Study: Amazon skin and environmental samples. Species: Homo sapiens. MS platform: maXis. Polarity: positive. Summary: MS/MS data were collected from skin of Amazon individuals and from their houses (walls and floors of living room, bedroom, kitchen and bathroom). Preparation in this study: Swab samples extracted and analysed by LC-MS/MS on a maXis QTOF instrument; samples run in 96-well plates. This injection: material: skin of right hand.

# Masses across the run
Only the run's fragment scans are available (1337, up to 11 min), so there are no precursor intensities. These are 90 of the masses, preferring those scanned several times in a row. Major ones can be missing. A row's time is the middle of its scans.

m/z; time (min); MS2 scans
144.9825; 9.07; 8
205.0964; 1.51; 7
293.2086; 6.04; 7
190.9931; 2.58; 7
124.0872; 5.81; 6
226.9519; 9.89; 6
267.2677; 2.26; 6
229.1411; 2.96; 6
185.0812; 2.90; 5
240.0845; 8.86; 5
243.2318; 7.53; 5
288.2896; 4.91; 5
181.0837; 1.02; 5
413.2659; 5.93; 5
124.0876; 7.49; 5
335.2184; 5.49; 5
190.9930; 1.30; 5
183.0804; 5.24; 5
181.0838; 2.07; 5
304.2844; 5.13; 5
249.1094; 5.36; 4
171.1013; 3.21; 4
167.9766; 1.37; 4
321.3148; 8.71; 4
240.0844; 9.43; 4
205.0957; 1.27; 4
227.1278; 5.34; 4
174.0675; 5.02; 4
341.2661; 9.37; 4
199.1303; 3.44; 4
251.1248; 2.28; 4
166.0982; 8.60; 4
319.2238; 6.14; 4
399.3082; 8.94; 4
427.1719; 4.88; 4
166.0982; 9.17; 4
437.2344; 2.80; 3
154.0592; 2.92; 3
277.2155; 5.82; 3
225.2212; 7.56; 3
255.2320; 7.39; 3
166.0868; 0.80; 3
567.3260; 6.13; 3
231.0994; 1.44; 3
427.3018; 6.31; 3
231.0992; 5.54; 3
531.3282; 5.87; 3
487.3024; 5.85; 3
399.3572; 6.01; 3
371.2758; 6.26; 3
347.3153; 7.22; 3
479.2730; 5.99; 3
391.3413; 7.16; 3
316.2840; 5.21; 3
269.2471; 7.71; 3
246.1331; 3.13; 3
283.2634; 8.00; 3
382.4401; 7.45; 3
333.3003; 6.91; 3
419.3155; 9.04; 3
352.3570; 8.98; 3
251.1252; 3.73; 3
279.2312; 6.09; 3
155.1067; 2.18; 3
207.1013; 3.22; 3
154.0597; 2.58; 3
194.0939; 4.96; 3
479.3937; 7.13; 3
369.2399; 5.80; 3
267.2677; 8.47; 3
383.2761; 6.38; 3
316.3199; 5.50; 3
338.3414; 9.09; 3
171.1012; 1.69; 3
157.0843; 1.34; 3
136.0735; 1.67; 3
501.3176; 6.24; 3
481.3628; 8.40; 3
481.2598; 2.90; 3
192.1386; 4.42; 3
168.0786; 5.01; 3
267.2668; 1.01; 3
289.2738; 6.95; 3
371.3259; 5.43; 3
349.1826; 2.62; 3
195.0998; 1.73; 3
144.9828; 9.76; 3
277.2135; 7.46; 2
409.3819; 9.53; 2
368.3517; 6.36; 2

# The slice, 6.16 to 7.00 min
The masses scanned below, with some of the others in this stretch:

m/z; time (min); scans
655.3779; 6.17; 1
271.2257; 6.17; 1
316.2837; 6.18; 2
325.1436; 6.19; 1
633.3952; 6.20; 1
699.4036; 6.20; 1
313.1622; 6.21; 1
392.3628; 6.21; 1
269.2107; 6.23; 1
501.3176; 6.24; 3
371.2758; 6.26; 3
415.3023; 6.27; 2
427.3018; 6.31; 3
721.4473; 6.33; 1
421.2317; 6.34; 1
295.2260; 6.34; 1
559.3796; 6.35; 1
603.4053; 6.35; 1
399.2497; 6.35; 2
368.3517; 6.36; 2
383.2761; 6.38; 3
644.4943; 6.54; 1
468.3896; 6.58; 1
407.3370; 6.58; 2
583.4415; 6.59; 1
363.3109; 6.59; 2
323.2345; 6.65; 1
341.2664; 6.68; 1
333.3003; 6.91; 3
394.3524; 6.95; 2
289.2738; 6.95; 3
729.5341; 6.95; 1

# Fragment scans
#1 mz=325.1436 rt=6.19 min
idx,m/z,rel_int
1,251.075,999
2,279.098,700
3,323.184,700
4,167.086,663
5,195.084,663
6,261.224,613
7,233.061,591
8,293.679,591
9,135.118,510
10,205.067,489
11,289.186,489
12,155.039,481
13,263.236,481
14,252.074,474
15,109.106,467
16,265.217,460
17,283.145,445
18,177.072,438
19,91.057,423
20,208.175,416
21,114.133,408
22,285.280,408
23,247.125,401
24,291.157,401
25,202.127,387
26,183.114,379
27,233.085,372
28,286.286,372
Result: Best ion formula, uncertain: C20H21O4+. Some main peaks are unassigned, so the spectrum may be mixed.

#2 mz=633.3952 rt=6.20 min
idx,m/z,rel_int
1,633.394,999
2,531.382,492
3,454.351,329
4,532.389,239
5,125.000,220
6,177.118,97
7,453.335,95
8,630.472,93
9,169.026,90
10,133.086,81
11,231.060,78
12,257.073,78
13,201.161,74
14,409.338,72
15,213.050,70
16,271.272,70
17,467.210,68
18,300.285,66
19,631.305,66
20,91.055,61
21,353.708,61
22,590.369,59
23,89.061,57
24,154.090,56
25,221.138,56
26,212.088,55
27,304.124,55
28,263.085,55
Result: Fragments with one fitting formula: 91.055 C7H7+.

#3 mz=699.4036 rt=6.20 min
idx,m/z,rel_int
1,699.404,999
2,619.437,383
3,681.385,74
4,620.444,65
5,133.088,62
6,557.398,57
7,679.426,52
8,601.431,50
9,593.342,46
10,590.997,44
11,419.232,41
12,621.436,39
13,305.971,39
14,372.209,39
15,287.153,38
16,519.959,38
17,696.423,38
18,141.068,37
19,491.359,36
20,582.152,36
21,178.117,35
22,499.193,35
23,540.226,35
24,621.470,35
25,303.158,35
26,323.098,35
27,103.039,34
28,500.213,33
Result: Mass differences fit HPO3 to 619.437. Fragments with one fitting formula: 103.039 C4H7O3+.

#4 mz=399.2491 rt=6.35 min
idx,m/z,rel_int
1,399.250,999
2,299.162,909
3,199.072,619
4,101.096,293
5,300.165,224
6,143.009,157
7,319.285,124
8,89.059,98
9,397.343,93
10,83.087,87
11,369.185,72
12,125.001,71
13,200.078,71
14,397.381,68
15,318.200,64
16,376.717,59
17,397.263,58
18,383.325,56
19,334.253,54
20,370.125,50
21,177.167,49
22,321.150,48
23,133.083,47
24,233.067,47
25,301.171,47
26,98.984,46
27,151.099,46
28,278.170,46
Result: Likely Tri(butoxyethyl)phosphate, CCCCOCCOP(=O)(OCCOCCCC)OCCOCCCC (C18H39O7P, [M+H]+).
Peak assignments: 89.059 C4H9O2+ | 98.984 H4O4P+ | 101.096 C6H13O+ (*CCOCCCC) | 125.001 C2H6O4P+ | 143.009 C2H8O5P+ | 199.072 C6H16O5P+ | 299.162 C12H28O6P+ (*OP(=O)(OCCOCCCC)OCCOCCCC) | 319.285 C18H39O4+ (loss of HPO3) | 399.250 C18H40O7P+ (precursor)
Candidates for C18H39O7P [M+H]+, with the chance of each: Tri(butoxyethyl)phosphate, CCCCOCCOP(=O)(OCCOCCCC)OCCOCCCC (0.86) | tris[2-(2-methylpropoxy)ethyl] phosphate, CC(C)COCCOP(=O)(OCCOCC(C)C)OCCOCC(C)C (0.03) | something else (0.11)

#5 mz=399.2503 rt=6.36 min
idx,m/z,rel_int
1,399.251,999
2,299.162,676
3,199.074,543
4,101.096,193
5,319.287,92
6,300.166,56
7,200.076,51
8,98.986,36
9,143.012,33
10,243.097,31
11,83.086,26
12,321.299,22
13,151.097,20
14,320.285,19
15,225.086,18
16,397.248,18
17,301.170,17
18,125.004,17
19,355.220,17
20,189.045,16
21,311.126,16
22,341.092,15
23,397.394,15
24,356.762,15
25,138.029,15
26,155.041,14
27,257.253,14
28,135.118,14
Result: Formula C18H39O7P, ion [M+H]+. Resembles Tri(butoxyethyl)phosphate (CCCCOCCOP(=O)(OCCOCCCC)OCCOCCCC) but not peak for peak; possibly an isomer.
Peak assignments: 83.086 C6H11+ | 101.096 C6H13O+ | 199.074 C6H16O5P+ | 299.162 C12H28O6P+ (loss of C6H12O) | 399.251 C18H40O7P+ (precursor)

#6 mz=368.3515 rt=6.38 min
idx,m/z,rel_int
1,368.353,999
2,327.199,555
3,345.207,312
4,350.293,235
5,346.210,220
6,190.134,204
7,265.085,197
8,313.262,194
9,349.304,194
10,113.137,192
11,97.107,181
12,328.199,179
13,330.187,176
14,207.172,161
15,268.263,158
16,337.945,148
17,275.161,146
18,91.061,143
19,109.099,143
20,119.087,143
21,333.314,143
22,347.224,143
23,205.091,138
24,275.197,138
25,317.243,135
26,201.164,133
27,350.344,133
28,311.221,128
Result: Mass differences fit H2O + NH3 to 333.314.

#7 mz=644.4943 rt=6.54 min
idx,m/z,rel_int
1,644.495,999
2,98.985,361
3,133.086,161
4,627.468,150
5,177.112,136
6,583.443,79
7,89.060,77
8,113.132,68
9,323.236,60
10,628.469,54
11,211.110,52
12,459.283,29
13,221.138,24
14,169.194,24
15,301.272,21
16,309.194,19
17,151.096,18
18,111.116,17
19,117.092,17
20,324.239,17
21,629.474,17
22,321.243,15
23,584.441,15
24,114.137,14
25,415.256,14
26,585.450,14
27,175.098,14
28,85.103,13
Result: The ion is C32H70NO11+. Class: Organooxygen compounds.
Peak assignments: 89.060 C4H9O2+ | 111.116 C8H15+ | 113.132 C8H17+ | 117.092 C6H13O2+ | 133.086 C6H13O3+ | 151.096 C6H15O4+ | 169.194 C12H25+ | 177.112 C8H17O4+ | 221.138 C10H21O5+ | 301.272 C18H37O3+ | 321.243 C20H33O3+ | 323.236 C23H31O+ | 459.283 C20H43O11+ (loss of C12H27N) | 583.443 C30H63O10+ (loss of C2H7NO) | 627.468 C32H67O11+ (loss of NH3) | 644.495 C32H70NO11+ (precursor)

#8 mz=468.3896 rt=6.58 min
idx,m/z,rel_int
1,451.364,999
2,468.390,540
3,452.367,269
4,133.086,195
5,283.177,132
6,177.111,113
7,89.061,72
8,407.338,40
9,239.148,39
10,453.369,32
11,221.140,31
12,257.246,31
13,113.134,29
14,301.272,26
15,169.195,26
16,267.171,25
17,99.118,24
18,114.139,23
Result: [M+NH4]+ of C24H50O7; a weak lead is Hexaethylene glycol monododecyl ether, CCCCCCCCCCCCOCCOCCOCCOCCOCCOCCO or something close to it. Class: Organooxygen compounds.
Peak assignments: 283.177 C12H27O7+ (loss of C12H27N) | 407.338 C22H47O6+ (loss of C2H7NO) | 451.364 C24H51O7+ (loss of NH3) | 468.390 C24H54NO7+ (precursor)

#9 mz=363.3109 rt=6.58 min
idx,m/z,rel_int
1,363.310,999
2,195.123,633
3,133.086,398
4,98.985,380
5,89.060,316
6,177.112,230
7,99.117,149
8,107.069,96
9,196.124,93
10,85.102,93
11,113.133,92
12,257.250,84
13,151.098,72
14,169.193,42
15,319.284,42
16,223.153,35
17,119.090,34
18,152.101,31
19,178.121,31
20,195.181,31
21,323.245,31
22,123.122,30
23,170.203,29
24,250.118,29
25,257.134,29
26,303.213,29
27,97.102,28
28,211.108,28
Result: The ion is C20H43O5+. Class: Organooxygen compounds. May be an in-source fragment.
Peak assignments: 85.102 C6H13+ | 97.102 C7H13+ | 99.117 C7H15+ | 107.069 C4H11O3+ | 113.133 C8H17+ | 195.123 C8H19O5+ (loss of C12H24) | 223.153 C10H23O5+ (loss of C10H20) | 319.284 C18H39O4+ (loss of C2H4O) | 363.310 C20H43O5+ (precursor)

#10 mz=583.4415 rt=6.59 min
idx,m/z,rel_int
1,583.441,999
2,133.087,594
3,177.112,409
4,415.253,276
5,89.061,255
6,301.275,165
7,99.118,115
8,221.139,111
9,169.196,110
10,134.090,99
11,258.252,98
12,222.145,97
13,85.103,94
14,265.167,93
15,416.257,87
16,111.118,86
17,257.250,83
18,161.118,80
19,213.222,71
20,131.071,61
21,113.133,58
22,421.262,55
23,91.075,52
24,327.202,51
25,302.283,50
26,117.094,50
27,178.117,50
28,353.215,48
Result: [M+H]+ of C30H62O10; a weak lead is Polidocanol, CCCCCCCCCCCCOCCOCCOCCOCCOCCOCCOCCOCCOCCO or something close to it.
Peak assignments: 89.061 C4H9O2+ | 91.075 C4H11O2+ | 99.118 C7H15+ | 111.118 C8H15+ | 113.133 C8H17+ | 131.071 C6H11O3+ | 133.087 C6H13O3+ | 161.118 C8H17O3+ | 169.196 C12H25+ | 177.112 C8H17O4+ | 213.222 C14H29O+ | 221.139 C10H21O5+ | 301.275 C18H37O3+ | 327.202 C14H31O8+ | 353.215 C16H33O8+ | 415.253 C18H39O10+ (loss of C12H24) | 583.441 C30H63O10+ (precursor)

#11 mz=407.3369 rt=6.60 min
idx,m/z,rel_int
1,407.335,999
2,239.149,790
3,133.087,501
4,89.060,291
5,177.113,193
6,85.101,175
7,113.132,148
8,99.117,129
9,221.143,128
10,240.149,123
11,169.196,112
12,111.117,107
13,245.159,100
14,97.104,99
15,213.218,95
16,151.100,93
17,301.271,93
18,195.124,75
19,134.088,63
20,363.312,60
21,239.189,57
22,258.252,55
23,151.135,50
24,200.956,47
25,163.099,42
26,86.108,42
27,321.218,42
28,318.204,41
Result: Level 3: C22H46O6 | [M+H]+ | Laureth-5 or isomer | CCCCCCCCCCCCOCCOCCOCCOCCOCCO Chain isomers are possible.
Peak assignments: 85.101 C6H13+ | 99.117 C7H15+ | 111.117 C8H15+ | 113.132 C8H17+ | 195.124 C8H19O5+ | 239.149 C10H23O6+ (loss of C12H24) | 407.335 C22H47O6+ (precursor)

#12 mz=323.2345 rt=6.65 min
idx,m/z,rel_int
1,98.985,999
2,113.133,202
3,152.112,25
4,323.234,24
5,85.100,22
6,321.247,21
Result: Fragments with one fitting formula: 113.133 C8H17+. Tentative formulas, best first: C16H36O4P+ 0.20.

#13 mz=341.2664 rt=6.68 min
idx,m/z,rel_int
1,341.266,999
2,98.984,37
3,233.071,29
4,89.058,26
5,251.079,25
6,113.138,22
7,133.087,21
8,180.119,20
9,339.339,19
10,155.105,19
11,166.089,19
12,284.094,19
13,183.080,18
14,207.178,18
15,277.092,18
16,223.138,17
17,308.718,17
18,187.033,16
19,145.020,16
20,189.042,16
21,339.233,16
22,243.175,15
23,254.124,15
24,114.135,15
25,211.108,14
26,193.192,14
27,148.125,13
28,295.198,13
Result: The ion is C18H38NaO4+. Another ion of the same compound would help confirm this.

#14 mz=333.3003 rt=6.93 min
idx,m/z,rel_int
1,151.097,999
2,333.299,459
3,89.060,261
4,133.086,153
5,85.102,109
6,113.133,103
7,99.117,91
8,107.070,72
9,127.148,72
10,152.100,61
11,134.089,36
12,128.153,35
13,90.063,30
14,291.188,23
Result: [M+H]+ of C19H40O4; a weak lead is 2-[2-(2-tridecoxyethoxy)ethoxy]ethanol, CCCCCCCCCCCCCOCCOCCOCCO or something close to it.
Peak assignments: 99.117 C7H15+ | 107.070 C4H11O3+ | 113.133 C8H17+ | 127.148 C9H19+ | 151.097 C6H15O4+ (loss of C13H26) | 333.299 C19H41O4+ (precursor)
Candidates for C19H40O4 [M+H]+, with the chance of each: 2-[2-(2-tridecoxyethoxy)ethoxy]ethanol, CCCCCCCCCCCCCOCCOCCOCCO (0.41) | something else (0.59)

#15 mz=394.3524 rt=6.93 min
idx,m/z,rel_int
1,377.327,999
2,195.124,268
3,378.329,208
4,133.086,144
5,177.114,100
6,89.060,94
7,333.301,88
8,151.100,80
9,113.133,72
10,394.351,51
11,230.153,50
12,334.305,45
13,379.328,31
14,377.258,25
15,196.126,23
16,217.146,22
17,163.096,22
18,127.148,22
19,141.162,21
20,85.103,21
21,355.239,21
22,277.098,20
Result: Ion C21H48NO5+, likely [M+NH4]+ of C21H44O5; structure open.
Peak assignments: 113.133 C8H17+ | 333.301 C19H41O4+ (loss of C2H7NO) | 377.327 C21H45O5+ (loss of NH3) | 394.351 C21H48NO5+ (precursor)
Candidates for C21H44O5 [M+NH4]+, with the chance of each: 2-[2-[2-(2-tridecoxyethoxy)ethoxy]ethoxy]ethanol, CCCCCCCCCCCCCOCCOCCOCCOCCO (0.24) | 2-[2-[2-[2-(11-methyldodecoxy)ethoxy]ethoxy]ethoxy]ethanol, CC(C)CCCCCCCCCCOCCOCCOCCOCCO (0.10) | CCCCCCCCCC(C)CCOCCOCCOCCOCCO (in silico) (0.03) | something else (0.63)

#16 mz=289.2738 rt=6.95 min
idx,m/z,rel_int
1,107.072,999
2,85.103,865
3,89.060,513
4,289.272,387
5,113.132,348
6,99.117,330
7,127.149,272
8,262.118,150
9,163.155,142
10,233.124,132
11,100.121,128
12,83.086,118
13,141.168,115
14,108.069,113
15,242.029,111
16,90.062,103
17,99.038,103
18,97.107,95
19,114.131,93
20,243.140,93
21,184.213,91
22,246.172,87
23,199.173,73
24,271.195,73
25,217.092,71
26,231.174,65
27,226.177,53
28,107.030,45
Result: Best ion formula, uncertain: C17H37O3+.

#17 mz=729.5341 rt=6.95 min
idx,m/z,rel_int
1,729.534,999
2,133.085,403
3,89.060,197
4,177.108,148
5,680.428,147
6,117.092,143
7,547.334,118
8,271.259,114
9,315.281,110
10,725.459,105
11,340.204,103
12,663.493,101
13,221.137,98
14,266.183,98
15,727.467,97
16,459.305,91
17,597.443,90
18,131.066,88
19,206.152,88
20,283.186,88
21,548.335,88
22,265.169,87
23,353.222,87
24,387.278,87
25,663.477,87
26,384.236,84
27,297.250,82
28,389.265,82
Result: Fragments with one fitting formula: 89.060 C4H9O2+. Commonly read as 89.060 (polyethylene glycol unit), though other structures fit.

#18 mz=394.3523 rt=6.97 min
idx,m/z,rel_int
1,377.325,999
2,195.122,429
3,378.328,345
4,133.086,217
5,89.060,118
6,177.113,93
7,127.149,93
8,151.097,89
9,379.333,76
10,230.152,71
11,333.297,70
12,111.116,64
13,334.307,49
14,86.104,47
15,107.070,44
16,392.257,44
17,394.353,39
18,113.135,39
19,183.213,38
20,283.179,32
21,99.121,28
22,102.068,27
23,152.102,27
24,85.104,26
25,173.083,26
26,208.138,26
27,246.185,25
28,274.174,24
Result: Ion C21H48NO5+, likely [M+NH4]+ of C21H44O5; structure open.
Peak assignments: 107.070 C4H11O3+ | 111.116 C8H15+ | 127.149 C9H19+ | 151.097 C6H15O4+ | 195.122 C8H19O5+ (loss of C13H29N) | 377.325 C21H45O5+ (loss of NH3) | 394.353 C21H48NO5+ (precursor)
Candidates for C21H44O5 [M+NH4]+, with the chance of each: 2-[2-[2-(2-tridecoxyethoxy)ethoxy]ethoxy]ethanol, CCCCCCCCCCCCCOCCOCCOCCOCCO (0.24) | 2-[2-[2-[2-(11-methyldodecoxy)ethoxy]ethoxy]ethoxy]ethanol, CC(C)CCCCCCCCCCOCCOCCOCCOCCO (0.10) | CCCCCCCCCC(C)CCOCCOCCOCCOCCO (in silico) (0.03) | something else (0.63)

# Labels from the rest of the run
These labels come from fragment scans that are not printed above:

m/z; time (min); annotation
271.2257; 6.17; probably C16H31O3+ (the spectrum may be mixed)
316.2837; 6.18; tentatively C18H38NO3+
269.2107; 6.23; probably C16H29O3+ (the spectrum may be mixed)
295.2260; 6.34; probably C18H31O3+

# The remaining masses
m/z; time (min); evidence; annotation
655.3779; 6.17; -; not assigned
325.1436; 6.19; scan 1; tentatively C20H21O4+ (the spectrum may be mixed)
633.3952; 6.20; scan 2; not assigned
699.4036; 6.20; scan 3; not assigned
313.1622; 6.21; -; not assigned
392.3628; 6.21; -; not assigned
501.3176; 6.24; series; likely a PEG-type polymer or detergent, one of a series 44.026 Da apart in neutral mass
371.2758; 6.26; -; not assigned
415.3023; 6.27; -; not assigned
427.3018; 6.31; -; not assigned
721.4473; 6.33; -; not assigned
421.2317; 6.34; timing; probably [M+Na]+ of the molecule that gives 399.2497 (likely Tri(butoxyethyl)phosphate), usually a lab contaminant
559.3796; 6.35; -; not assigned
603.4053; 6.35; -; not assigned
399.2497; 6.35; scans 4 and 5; likely Tri(butoxyethyl)phosphate, C18H39O7P [M+H]+, usually a lab contaminant
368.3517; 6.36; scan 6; not assigned
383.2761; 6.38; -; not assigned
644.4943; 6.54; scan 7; C32H70NO11+
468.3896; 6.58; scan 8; tentatively Hexaethylene glycol monododecyl ether or an isomer, C24H50O7 [M+NH4]+, usually a lab contaminant
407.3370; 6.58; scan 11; tentatively Laureth-5 or an isomer, C22H46O6 [M+H]+, usually a lab contaminant
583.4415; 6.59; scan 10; tentatively Polidocanol or an isomer, C30H62O10 [M+H]+, usually a lab contaminant
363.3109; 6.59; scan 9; C20H43O5+
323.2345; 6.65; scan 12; not assigned
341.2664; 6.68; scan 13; probably C18H38NaO4+
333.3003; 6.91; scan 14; tentatively 2-[2-(2-tridecoxyethoxy)ethoxy]ethanol or an isomer, C19H40O4 [M+H]+, usually a lab contaminant
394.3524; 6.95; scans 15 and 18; probably C21H44O5 [M+NH4]+
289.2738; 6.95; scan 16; tentatively C17H37O3+
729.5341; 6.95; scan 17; not assigned

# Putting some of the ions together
- At 6.35 min, 2 masses probably come from one molecule, likely Tri(butoxyethyl)phosphate (C18H39O7P), usually a lab contaminant: 399.2497 [M+H]+ and 421.2317 [M+Na]+.